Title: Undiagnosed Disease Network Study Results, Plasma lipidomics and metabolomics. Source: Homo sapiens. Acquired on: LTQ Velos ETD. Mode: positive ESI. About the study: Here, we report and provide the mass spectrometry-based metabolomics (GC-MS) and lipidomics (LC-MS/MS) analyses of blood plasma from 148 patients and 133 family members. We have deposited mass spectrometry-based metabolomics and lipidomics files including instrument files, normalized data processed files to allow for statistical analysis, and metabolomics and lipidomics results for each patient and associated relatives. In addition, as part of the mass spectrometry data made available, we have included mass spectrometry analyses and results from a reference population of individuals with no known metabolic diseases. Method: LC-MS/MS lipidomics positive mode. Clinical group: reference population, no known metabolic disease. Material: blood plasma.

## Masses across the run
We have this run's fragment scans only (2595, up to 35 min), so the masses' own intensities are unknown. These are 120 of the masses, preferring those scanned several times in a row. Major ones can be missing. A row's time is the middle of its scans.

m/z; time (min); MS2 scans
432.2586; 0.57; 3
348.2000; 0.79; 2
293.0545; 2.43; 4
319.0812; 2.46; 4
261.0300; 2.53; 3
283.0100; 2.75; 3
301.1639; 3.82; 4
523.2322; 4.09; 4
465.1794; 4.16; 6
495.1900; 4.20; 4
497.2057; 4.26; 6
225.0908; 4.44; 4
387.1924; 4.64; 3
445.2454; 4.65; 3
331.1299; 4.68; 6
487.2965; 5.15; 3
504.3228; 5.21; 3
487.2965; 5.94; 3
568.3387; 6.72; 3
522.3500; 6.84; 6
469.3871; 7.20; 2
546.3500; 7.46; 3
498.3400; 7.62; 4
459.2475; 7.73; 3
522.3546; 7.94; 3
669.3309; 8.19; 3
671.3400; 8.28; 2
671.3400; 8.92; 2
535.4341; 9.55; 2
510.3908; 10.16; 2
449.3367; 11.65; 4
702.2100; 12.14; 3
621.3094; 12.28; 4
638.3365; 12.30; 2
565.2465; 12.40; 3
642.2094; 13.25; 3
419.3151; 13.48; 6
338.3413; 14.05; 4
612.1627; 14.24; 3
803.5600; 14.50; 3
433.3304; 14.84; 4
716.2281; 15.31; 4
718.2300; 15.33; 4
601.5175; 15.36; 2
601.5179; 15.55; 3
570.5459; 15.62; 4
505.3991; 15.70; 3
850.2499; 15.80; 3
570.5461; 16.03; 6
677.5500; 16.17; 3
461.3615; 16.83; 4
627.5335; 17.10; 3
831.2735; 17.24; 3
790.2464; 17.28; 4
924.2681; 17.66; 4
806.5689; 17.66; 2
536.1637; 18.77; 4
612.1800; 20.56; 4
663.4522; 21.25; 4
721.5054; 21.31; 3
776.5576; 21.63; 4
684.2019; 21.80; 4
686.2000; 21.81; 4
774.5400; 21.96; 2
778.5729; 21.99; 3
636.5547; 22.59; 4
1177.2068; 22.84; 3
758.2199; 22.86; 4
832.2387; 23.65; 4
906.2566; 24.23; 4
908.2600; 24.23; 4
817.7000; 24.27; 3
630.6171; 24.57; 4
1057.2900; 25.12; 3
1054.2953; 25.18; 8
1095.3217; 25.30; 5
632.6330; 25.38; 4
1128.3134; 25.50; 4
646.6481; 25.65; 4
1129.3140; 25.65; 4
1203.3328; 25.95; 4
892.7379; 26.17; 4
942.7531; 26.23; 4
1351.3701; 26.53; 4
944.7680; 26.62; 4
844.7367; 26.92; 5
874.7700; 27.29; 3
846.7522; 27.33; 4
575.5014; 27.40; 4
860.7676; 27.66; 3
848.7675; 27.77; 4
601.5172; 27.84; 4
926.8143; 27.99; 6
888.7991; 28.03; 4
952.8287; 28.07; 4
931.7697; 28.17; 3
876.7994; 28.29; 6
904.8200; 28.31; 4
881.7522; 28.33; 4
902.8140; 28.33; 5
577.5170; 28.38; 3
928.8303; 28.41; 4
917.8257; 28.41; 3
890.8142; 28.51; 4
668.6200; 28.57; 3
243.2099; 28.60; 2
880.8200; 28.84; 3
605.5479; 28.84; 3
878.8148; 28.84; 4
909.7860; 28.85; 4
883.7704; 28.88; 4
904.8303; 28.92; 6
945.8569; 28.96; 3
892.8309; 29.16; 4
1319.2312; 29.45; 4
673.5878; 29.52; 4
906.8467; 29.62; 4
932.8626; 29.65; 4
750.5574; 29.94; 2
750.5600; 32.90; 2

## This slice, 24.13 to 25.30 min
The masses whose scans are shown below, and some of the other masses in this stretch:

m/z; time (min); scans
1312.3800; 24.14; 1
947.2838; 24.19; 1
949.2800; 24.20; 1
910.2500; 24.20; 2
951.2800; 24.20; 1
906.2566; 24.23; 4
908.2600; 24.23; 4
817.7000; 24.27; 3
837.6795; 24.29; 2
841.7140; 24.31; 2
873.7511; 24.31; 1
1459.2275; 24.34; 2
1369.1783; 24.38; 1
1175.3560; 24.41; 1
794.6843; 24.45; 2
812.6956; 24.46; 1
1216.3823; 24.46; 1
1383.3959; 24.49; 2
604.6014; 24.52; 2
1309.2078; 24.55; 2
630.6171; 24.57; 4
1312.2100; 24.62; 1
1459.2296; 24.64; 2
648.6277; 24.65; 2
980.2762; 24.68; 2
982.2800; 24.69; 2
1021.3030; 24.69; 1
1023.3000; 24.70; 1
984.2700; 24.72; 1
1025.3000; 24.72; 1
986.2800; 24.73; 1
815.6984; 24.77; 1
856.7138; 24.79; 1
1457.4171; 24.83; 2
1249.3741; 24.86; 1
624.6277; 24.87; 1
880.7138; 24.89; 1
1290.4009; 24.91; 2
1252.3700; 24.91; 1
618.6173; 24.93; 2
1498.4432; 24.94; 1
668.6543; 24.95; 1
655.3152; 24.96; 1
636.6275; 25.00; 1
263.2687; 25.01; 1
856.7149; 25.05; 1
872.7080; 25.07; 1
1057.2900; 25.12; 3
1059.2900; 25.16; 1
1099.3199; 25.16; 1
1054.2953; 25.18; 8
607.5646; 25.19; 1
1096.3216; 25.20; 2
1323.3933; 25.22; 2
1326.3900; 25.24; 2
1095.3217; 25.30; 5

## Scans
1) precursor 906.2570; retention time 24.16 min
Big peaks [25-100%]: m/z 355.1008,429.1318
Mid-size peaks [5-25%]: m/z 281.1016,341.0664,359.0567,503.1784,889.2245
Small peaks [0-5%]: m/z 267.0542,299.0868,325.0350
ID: Reads as siloxane background ion. A better scan would help confirm this. Confidence 0.93.

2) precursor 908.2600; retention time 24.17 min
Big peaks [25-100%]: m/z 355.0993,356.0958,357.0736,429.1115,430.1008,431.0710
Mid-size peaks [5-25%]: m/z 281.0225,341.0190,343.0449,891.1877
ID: Reads as siloxane background ion. A better scan would help confirm this. Confidence 0.93.

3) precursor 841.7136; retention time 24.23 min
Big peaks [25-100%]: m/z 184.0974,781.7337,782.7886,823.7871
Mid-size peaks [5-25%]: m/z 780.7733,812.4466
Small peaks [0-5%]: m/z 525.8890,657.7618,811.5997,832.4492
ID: Ion C49H98N2O6P+, likely [M+H]+ of C49H97N2O6P; structure open.

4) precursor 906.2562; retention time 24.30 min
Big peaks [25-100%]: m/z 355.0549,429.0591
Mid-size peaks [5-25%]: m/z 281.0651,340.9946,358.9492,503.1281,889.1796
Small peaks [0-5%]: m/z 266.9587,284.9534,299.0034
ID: Reads as siloxane background ion. A better scan would help confirm this. Confidence 0.93.

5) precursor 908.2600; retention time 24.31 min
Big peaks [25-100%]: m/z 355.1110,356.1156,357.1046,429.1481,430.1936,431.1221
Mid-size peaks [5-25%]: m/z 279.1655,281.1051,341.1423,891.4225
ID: Reads as siloxane background ion. A better scan would help confirm this. Confidence 0.93.

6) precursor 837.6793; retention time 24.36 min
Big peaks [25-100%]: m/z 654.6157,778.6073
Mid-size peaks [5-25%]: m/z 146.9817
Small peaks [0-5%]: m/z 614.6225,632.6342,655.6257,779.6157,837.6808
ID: Likely the lipid SM 42:1;O2 (C47H95N2O6P, [M+Na]+). Confidence 0.83.
Peak formulas, by exact mass: 146.9817 C2H5NaO4P+; 778.6073 C44H86NNaO6P+; 837.6808 C47H95N2NaO6P+ precursor

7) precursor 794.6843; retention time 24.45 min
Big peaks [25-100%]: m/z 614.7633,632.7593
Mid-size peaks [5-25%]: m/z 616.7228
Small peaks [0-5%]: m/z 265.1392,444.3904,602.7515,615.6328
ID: Composition C48H92NO7+; not identified further. A better scan would help confirm this. Some main peaks are unassigned, so the spectrum may be mixed.

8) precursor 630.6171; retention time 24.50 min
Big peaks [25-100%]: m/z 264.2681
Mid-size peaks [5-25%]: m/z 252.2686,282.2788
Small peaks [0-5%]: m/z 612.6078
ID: A weak lead: Cer 42:2;O2, C42H81NO3, [M+H-H2O]+. Confidence 0.67.
Peak formulas, by exact mass: 252.2686 C17H34N+; 264.2681 C18H34N+; 282.2788 C18H36NO+

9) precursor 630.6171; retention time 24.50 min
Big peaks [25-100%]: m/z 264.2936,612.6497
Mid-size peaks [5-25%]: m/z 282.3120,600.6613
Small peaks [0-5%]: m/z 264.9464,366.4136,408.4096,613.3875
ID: Composition C42H80NO2+; not identified further. A better scan would help confirm this. Some main peaks are unassigned, so the spectrum may be mixed.

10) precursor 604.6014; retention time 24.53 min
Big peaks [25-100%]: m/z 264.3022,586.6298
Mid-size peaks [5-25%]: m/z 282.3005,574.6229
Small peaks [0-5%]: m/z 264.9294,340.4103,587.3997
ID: Tentative composition C40H78NO2+. A better scan would help confirm this. Some main peaks are unassigned, so the spectrum may be mixed.

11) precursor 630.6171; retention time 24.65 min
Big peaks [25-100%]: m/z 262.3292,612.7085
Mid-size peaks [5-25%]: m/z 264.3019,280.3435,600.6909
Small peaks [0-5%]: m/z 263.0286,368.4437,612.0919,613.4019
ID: Composition C42H80NO2+; not identified further. A better scan would help confirm this. Some main peaks are unassigned, so the spectrum may be mixed.

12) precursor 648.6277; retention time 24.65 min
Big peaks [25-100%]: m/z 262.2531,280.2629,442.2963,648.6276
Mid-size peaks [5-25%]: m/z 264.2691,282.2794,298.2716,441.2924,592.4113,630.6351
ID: Tentative composition C42H82NO3+. A better scan would help confirm this. Confidence 0.81.
Peak formulas, by exact mass: 262.2531 C18H32N+; 264.2691 C18H34N+; 280.2629 C18H34NO+; 282.2794 C18H36NO+; 648.6276 C42H82NO3+ precursor

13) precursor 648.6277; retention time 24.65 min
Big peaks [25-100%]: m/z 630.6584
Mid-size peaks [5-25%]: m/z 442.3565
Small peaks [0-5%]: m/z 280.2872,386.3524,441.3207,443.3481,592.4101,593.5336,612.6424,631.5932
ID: Composition C42H82NO3+; not identified further. A better scan would help confirm this.

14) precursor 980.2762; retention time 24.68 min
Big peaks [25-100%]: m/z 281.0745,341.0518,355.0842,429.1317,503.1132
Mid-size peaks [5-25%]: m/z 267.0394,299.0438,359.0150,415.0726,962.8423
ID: Ion C45H51NNaO22+, likely [M+Na]+ of C45H51NO22; structure open. A better scan would help confirm this. Confidence 0.90.
Peak formulas, by exact mass: 341.0518 C17H11NO7+•; 355.0842 C10H20NaO12+

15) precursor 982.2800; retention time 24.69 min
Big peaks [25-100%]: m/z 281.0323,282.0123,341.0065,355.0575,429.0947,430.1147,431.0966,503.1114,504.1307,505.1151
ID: Tentative composition C43H52NO25+. Confidence 0.56.
Peak formulas, by exact mass: 429.0947 C25H17O7+; 431.0966 C21H19O10+; 503.1114 C31H19O7+; 504.1307 C17H28O17+•; 505.1151 C30H19NO7+•

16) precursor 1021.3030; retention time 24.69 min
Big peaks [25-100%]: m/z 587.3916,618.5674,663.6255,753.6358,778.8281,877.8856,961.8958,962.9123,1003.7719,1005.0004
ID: Tentative composition C47H54N2NaO22+. Another ion of the same compound would help confirm this. Some main peaks are unassigned, so the spectrum may be mixed.

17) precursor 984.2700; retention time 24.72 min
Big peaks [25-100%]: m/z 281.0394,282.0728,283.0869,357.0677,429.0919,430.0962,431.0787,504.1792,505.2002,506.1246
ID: Reads as siloxane background ion. A better scan would help confirm this. Confidence 0.92.

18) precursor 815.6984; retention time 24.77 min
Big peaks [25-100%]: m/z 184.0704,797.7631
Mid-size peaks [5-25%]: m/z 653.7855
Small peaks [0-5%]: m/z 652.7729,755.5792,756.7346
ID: Tentative composition C47H96N2O6P+.

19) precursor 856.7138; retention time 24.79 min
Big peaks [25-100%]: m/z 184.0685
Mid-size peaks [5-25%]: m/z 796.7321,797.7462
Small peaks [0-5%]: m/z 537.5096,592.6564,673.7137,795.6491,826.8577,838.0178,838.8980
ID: Tentative composition C50H99NO7P+. Some main peaks are unassigned, so the spectrum may be mixed.

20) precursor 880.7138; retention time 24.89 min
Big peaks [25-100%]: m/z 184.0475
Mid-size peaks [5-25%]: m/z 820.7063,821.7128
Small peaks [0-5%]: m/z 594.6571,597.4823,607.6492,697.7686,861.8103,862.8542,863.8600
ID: Tentative composition C52H99NO7P+. A better scan would help confirm this. Some main peaks are unassigned, so the spectrum may be mixed.

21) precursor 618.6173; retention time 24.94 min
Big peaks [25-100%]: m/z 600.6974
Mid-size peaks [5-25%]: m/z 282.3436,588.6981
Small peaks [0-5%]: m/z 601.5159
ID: Reads as inorganic or metal-containing ion. A better scan would help confirm this. Confidence 0.78.

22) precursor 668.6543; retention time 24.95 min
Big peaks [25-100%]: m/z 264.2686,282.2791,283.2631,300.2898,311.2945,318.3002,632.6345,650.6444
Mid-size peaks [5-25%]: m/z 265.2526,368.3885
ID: Likely the lipid Cer 42:0;O3 (C42H85NO4, [M+H]+). Confidence 0.75.
Peak formulas, by exact mass: 264.2686 C18H34N+; 265.2526 C18H33O+; 282.2791 C18H36NO+; 283.2631 C18H35O2+; 300.2898 C18H38NO2+; 311.2945 C20H39O2+; 318.3002 C18H40NO3+; 368.3885 C24H50NO+; 632.6345 C42H82NO2+; 650.6444 C42H84NO3+

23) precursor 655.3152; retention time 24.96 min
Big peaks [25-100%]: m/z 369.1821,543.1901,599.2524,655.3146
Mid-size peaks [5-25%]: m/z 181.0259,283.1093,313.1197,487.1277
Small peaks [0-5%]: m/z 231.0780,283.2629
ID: Neutral losses: C4H8 to 599.2524. Ranked ion formulas (unconfirmed): C40H44N2NaO5+, score 0.17. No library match.

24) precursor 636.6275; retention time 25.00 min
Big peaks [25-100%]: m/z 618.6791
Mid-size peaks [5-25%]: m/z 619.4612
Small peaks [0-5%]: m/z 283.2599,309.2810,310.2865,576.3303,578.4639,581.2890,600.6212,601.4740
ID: Tentative composition C41H82NO3+. A better scan would help confirm this. Some main peaks are unassigned, so the spectrum may be mixed.

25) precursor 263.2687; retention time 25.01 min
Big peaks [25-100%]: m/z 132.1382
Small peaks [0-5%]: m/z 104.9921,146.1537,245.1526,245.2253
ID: Tentative composition C14H35N2O2+. Confidence 0.74.
Peak formulas, by exact mass: 132.1382 C7H18NO+

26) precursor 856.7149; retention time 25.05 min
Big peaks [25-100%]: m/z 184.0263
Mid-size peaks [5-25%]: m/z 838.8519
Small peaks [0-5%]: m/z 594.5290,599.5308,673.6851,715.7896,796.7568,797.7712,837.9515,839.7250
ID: Tentative composition C50H99NO7P+. A better scan would help confirm this. Some main peaks are unassigned, so the spectrum may be mixed.

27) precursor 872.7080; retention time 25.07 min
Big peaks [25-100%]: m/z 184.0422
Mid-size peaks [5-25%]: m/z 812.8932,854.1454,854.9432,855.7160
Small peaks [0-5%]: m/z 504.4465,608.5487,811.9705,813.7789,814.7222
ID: Composition C50H99NO8P+; not identified further. A better scan would help confirm this.

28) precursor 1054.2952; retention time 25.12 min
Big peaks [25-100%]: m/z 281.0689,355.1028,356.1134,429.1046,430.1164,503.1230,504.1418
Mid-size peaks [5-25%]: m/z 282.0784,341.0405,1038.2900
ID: Reads as siloxane background ion. A better scan would help confirm this. Confidence 0.93.

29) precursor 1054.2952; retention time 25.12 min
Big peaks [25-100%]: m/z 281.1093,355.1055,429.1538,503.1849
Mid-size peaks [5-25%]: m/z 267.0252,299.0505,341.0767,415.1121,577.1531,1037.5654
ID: Reads as siloxane background ion. A better scan would help confirm this. Confidence 0.93.

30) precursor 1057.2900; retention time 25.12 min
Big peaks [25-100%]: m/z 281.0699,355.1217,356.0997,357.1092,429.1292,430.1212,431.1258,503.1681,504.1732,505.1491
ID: Reads as siloxane background ion. A better scan would help confirm this. Confidence 0.93.

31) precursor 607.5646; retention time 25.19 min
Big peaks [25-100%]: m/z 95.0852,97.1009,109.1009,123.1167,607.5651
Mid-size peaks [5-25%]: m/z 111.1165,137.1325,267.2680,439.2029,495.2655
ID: Ion C39H75O4+, likely [M+H-H2O]+ of C39H76O5; structure open. Confidence 0.76.
Peak formulas, by exact mass: 95.0852 C7H11+; 97.1009 C7H13+; 109.1009 C8H13+; 111.1165 C8H15+; 123.1167 C9H15+; 137.1325 C10H17+; 267.2680 C18H35O+; 607.5651 C39H75O4+ precursor

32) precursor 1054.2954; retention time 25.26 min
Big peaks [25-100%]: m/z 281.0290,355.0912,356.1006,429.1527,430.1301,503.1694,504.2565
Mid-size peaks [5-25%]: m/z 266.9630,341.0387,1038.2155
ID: Reads as siloxane background ion. A better scan would help confirm this. Confidence 0.93.

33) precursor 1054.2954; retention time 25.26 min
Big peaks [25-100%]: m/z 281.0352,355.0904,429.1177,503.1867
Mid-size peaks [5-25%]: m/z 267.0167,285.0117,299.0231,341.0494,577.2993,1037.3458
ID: Reads as siloxane background ion. A better scan would help confirm this. Confidence 0.93.

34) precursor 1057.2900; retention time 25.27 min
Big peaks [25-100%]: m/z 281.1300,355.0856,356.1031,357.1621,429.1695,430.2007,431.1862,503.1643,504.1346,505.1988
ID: Reads as siloxane background ion. A better scan would help confirm this. Confidence 0.93.

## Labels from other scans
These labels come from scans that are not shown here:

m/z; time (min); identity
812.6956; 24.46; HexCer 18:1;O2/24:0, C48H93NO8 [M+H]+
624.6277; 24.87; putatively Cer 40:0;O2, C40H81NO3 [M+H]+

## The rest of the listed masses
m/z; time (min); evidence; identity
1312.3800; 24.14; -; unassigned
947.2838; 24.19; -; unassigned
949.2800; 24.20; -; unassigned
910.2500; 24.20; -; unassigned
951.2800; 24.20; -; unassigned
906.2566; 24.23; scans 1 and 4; probably a siloxane background ion
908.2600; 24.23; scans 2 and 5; probably a siloxane background ion
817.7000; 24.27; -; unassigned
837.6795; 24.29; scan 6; likely SM 42:1;O2, C47H95N2O6P [M+Na]+
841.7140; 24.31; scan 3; probably C49H97N2O6P [M+H]+
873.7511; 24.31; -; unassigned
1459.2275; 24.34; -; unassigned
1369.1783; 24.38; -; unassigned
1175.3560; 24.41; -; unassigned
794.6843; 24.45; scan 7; probably C48H92NO7+ (the spectrum may be mixed)
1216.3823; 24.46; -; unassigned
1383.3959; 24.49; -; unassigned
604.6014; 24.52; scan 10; tentatively C40H78NO2+ (the spectrum may be mixed)
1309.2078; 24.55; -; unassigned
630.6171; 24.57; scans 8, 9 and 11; tentatively Cer 42:2;O2, C42H81NO3 [M+H-H2O]+
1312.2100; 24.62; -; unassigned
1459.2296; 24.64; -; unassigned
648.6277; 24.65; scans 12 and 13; tentatively C42H82NO3+
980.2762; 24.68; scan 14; probably C45H51NO22 [M+Na]+
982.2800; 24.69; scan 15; tentatively C43H52NO25+
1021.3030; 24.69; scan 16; tentatively C47H54N2NaO22+ (the spectrum may be mixed)
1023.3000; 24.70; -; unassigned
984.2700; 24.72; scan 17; probably a siloxane background ion
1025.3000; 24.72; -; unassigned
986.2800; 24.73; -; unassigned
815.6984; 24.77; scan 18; tentatively C47H96N2O6P+
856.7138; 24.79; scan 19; tentatively C50H99NO7P+ (the spectrum may be mixed)
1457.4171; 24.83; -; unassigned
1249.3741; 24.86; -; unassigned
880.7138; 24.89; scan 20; tentatively C52H99NO7P+ (the spectrum may be mixed)
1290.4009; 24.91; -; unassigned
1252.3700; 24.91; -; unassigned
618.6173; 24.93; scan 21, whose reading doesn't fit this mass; unassigned
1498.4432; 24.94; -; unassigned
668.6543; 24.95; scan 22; likely Cer 42:0;O3, C42H85NO4 [M+H]+
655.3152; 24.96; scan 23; unassigned
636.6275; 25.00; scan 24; tentatively C41H82NO3+ (the spectrum may be mixed)
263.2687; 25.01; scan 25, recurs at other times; tentatively C14H35N2O2+ (perhaps background, or a peak's tail)
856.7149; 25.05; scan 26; tentatively C50H99NO7P+ (the spectrum may be mixed)
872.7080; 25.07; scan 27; probably C50H99NO8P+
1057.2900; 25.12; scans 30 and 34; probably a siloxane background ion
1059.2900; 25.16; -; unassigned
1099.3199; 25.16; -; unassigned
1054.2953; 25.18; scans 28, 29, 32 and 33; probably a siloxane background ion
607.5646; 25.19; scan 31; probably C39H76O5 [M+H-H2O]+
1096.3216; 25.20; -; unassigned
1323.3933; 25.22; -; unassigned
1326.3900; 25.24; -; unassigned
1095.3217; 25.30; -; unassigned